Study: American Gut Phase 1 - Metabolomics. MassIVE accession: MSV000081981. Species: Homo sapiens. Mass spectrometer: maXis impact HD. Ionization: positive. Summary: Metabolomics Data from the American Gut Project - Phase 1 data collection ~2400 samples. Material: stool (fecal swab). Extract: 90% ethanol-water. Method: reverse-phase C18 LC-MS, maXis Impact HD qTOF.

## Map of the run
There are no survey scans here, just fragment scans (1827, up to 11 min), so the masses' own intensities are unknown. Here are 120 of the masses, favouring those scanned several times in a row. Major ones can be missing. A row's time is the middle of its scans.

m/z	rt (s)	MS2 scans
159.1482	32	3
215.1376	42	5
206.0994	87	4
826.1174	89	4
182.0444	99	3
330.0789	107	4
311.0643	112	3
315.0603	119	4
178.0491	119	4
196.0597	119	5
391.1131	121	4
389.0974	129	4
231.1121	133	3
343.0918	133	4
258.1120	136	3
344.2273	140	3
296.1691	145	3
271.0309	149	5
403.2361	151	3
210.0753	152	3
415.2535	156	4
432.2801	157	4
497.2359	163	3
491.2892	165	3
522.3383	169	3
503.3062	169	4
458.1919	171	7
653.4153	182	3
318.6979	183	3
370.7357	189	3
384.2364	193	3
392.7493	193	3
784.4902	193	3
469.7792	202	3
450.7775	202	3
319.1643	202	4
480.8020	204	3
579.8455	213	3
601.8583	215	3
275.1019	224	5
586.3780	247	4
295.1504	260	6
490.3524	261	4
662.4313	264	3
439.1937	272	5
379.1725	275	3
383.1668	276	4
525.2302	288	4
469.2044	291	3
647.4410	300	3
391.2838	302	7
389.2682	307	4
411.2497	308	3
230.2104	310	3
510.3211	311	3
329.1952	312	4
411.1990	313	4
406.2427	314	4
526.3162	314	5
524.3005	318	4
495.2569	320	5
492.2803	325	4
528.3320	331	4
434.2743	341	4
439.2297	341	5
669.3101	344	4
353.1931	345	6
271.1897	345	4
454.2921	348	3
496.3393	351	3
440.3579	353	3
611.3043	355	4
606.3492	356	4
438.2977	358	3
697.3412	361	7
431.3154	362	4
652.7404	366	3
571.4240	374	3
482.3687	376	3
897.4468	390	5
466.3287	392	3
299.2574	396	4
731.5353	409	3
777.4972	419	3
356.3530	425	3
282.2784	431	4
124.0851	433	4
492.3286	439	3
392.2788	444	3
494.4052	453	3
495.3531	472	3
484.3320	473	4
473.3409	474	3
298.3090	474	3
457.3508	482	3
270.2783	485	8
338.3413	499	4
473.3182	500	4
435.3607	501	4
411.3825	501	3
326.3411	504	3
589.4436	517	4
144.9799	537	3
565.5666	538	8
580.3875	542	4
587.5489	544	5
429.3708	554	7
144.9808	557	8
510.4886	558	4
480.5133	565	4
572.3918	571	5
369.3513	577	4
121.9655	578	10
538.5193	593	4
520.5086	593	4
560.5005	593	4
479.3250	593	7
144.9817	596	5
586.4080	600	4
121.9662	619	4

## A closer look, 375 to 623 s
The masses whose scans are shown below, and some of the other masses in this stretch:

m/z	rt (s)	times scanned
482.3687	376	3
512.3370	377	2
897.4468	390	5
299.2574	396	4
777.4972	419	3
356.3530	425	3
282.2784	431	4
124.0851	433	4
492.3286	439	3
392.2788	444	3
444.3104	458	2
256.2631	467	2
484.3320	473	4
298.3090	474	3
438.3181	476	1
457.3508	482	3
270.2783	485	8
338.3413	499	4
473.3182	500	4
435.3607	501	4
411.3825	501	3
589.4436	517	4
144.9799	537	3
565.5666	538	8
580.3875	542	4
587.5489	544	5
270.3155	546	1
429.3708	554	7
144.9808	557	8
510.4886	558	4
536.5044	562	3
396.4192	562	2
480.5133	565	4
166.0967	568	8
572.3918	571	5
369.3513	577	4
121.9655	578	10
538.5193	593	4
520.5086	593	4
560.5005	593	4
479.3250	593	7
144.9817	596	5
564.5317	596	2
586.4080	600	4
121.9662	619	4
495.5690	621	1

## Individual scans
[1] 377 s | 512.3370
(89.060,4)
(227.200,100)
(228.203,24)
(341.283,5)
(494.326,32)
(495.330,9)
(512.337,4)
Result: Likely formula C31H45NO5 ([M+H]+, ion C31H46NO5+).
Structure candidates for C31H45NO5 [M+H]+, most likely first: CC(CCC(=O)Nc1ccc(O)c(C(=O)O)c1)C1CCC2C3CCC4CC(O)CCC4(C)C3CCC12C (in silico) (0.12); something else (0.88)
Peak assignments: 227.200 C14H27O2+; 341.283 C24H37O+; 494.326 C31H44NO4+ (H2O lost); 512.337 precursor

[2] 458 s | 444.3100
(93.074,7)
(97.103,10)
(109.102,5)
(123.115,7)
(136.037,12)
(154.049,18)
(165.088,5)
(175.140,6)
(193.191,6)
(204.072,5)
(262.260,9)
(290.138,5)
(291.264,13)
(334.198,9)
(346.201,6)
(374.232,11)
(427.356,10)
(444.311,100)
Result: Ion formula probably C27H42NO4+.

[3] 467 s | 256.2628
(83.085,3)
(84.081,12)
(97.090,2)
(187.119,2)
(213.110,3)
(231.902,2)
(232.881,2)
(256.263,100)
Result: Composition C16H34NO+; not identified further.
Peak assignments: 83.085 C6H11+; 84.081 C5H10N+; 256.263 precursor

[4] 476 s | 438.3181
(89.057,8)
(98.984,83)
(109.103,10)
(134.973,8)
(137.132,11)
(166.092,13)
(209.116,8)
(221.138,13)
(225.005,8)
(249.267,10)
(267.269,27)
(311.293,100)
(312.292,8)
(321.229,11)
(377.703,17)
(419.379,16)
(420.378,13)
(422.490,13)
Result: Small ions: 137.132 C10H17+.

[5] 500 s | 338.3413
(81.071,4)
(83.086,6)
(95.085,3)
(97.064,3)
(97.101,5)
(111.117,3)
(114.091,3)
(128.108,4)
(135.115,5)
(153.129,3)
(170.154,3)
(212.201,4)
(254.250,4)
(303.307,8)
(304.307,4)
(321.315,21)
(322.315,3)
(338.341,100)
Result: Likely formula C22H43NO ([M+H]+, ion C22H44NO+).
Peak assignments: 81.071 C6H9+; 83.086 C6H11+; 95.085 C7H11+; 97.064 C6H9O+; 97.101 C7H13+; 111.117 C8H15+; 114.091 C6H12NO+; 128.108 C7H14NO+; 170.154 C10H20NO+; 212.201 C13H26NO+; 321.315 C22H41O+ (NH3 lost); 338.341 precursor

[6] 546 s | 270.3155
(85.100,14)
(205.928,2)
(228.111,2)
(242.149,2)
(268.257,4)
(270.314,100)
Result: Composition C18H40N+; not identified further.
Peak assignments: 85.100 C6H13+; 270.314 precursor

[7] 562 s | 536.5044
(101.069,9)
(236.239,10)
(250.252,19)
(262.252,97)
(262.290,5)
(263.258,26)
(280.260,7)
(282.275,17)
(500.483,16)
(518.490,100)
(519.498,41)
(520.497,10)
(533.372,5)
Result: Likely formula C34H65NO3 ([M+H]+, ion C34H66NO3+).
Peak assignments: 250.252 C17H32N+; 262.252 C18H32N+; 500.483 C34H62NO+ (2 H2O lost); 518.490 C34H64NO2+ (H2O lost)

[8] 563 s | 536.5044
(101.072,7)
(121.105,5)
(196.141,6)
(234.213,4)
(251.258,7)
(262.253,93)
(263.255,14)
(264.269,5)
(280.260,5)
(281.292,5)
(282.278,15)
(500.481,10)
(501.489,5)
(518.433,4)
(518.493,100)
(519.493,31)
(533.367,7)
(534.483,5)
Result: Likely formula C34H65NO3 ([M+H]+, ion C34H66NO3+).
Peak assignments: 262.253 C18H32N+; 264.269 C18H34N+; 282.278 C18H36NO+; 500.481 C34H62NO+ (2 H2O lost); 518.493 C34H64NO2+ (H2O lost)

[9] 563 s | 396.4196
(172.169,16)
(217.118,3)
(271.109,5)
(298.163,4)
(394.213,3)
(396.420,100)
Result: Composition C26H54NO+; not identified further.
Structure candidates for C26H53NO [M+H]+, most likely first: N-hexadecyldecanamide, CCCCCCCCCCCCCCCCNC(=O)CCCCCCCCC (0.40); something else (0.60)
Peak assignments: 172.169 C10H22NO+; 396.420 precursor

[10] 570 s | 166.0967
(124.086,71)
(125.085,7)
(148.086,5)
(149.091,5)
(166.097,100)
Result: Likely formula C8H11N3O ([M+H]+, ion C8H12N3O+).
Peak assignments: 124.086 C6H10N3+ (C2H2O lost); 148.086 C8H10N3+ (H2O lost); 166.097 precursor

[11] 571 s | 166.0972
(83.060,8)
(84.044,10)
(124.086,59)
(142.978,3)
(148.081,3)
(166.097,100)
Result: Likely formula C8H11N3O ([M+H]+, ion C8H12N3O+).
Structure candidates for C8H11N3O [M+H]+, most likely first: N-(4,6-dimethylpyrimidin-2-yl)acetamide, CC(=O)Nc1nc(C)cc(C)n1 (0.05); N-(2,5-dimethylpyrimidin-4-yl)acetamide, CC(=O)Nc1nc(C)ncc1C (in silico) (0.05); something else (0.90)
Peak assignments: 83.060 C4H7N2+ (C4H5NO lost); 84.044 C4H6NO+ (C4H6N2 lost); 124.086 C6H10N3+ (C2H2O lost); 166.097 precursor

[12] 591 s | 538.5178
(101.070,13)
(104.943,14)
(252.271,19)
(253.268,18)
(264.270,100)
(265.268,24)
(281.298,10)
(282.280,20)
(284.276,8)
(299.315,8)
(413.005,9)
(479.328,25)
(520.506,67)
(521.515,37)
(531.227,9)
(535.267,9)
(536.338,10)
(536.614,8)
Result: Fragments are those of a ceramide. Mass fits Cer 18:1;O2/16:0, C34H67NO3, as [M+H]+.
Peak assignments: 264.270 C18H34N+; 282.280 C18H36NO+; 520.506 C34H66NO2+ (H2O lost)

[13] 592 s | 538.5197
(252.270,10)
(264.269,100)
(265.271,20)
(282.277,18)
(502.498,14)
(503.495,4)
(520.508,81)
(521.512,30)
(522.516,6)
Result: Level 3: Cer 18:1;O2/16:0 | C34H67NO3 | [M+H]+.
Peak assignments: 252.270 C17H34N+; 264.269 C18H34N+; 282.277 C18H36NO+; 502.498 C34H64NO+ (2 H2O lost); 520.508 C34H66NO2+ (H2O lost)

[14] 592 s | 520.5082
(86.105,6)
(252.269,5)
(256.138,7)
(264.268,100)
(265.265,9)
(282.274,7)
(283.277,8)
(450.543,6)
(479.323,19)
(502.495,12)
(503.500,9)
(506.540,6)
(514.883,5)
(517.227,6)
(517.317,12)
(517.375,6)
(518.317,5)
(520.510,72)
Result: Comes out with scan 12, and the two masses fit one molecule, C34H67NO3, as [M+H]+ there and [M+H-H2O]+ here. The ion is then C34H66NO2+.
Peak assignments: 252.269 C17H34N+; 264.268 C18H34N+; 502.495 C34H64NO+ (H2O lost); 520.510 precursor

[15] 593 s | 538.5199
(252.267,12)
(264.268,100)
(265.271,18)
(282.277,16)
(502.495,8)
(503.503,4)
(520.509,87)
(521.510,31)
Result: The fragments point to ceramide: Cer 18:1;O2/16:0, C34H67NO3, [M+H]+.
Peak assignments: 252.267 C17H34N+; 264.268 C18H34N+; 282.277 C18H36NO+; 502.495 C34H64NO+ (2 H2O lost); 520.509 C34H66NO2+ (H2O lost)

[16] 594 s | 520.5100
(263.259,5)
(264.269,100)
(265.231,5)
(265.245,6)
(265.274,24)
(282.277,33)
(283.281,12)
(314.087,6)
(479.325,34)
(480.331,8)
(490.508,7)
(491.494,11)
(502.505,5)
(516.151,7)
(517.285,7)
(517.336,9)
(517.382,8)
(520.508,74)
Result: Comes out with scan 12, and the two masses fit one molecule, C34H67NO3, as [M+H]+ there and [M+H-H2O]+ here. That would make the ion C34H66NO2+.
Peak assignments: 264.269 C18H34N+; 282.277 C18H36NO+; 520.508 precursor

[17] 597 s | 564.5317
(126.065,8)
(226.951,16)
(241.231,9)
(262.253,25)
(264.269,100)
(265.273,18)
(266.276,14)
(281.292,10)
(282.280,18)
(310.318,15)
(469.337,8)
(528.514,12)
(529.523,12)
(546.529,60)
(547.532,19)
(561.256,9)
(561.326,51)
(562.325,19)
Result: Level 3: Cer 18:1;O2/18:1 | C36H69NO3 | [M+H]+.
Peak assignments: 262.253 C18H32N+; 264.269 C18H34N+; 282.280 C18H36NO+; 528.514 C36H66NO+ (2 H2O lost); 529.523 C36H67NO+•

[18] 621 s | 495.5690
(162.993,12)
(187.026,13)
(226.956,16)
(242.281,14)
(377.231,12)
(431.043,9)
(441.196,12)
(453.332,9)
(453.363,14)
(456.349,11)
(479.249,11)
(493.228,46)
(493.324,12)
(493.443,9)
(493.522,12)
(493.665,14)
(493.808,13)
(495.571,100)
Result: Ion formula probably C34H72N+. The selected precursor is its M+1 isotope peak.

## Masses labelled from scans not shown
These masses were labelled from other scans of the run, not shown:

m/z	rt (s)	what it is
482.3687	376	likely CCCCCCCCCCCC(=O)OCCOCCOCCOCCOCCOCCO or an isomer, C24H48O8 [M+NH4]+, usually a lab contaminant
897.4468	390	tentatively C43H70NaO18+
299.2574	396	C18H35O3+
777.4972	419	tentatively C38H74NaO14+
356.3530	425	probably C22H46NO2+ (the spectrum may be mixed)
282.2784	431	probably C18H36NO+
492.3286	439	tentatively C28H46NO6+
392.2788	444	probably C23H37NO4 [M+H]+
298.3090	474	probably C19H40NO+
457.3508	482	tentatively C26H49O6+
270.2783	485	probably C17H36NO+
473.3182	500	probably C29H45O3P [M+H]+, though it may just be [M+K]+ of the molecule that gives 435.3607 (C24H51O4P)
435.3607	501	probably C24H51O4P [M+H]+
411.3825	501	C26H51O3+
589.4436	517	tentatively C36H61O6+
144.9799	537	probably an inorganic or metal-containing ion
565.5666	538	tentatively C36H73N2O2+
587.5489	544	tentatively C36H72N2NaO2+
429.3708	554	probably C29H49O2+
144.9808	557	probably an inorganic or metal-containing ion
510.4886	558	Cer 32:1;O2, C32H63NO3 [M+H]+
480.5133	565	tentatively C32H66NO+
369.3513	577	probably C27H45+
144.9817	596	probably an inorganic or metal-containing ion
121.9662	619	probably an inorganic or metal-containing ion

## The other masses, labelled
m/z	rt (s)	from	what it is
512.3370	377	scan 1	probably C31H45NO5 [M+H]+
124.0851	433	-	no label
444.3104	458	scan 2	tentatively C27H42NO4+
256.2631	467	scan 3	C16H34NO+
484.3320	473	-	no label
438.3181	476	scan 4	no label
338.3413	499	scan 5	probably C22H43NO [M+H]+
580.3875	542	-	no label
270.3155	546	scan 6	C18H40N+
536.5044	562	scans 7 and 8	probably C34H65NO3 [M+H]+
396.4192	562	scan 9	C26H54NO+
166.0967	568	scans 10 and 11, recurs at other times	probably C8H11N3O [M+H]+ (perhaps background, or a peak's tail)
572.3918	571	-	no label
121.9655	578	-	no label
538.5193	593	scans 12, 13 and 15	Cer 18:1;O2/16:0, C34H67NO3 [M+H]+
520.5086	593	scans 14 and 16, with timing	probably [M+H-H2O]+ of the molecule that gives 538.5193 (Cer 18:1;O2/16:0)
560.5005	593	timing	probably [M+Na]+ of the molecule that gives 538.5193 (Cer 18:1;O2/16:0)
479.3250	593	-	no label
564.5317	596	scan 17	Cer 18:1;O2/18:1, C36H69NO3 [M+H]+
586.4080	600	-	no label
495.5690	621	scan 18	perhaps an isotope peak of C34H72N+

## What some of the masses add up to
- At 593 s, 3 masses probably come from one molecule, Cer 18:1;O2/16:0 (C34H67NO3): 538.5193 [M+H]+, 560.5005 [M+Na]+ and 520.5086 [M+H-H2O]+.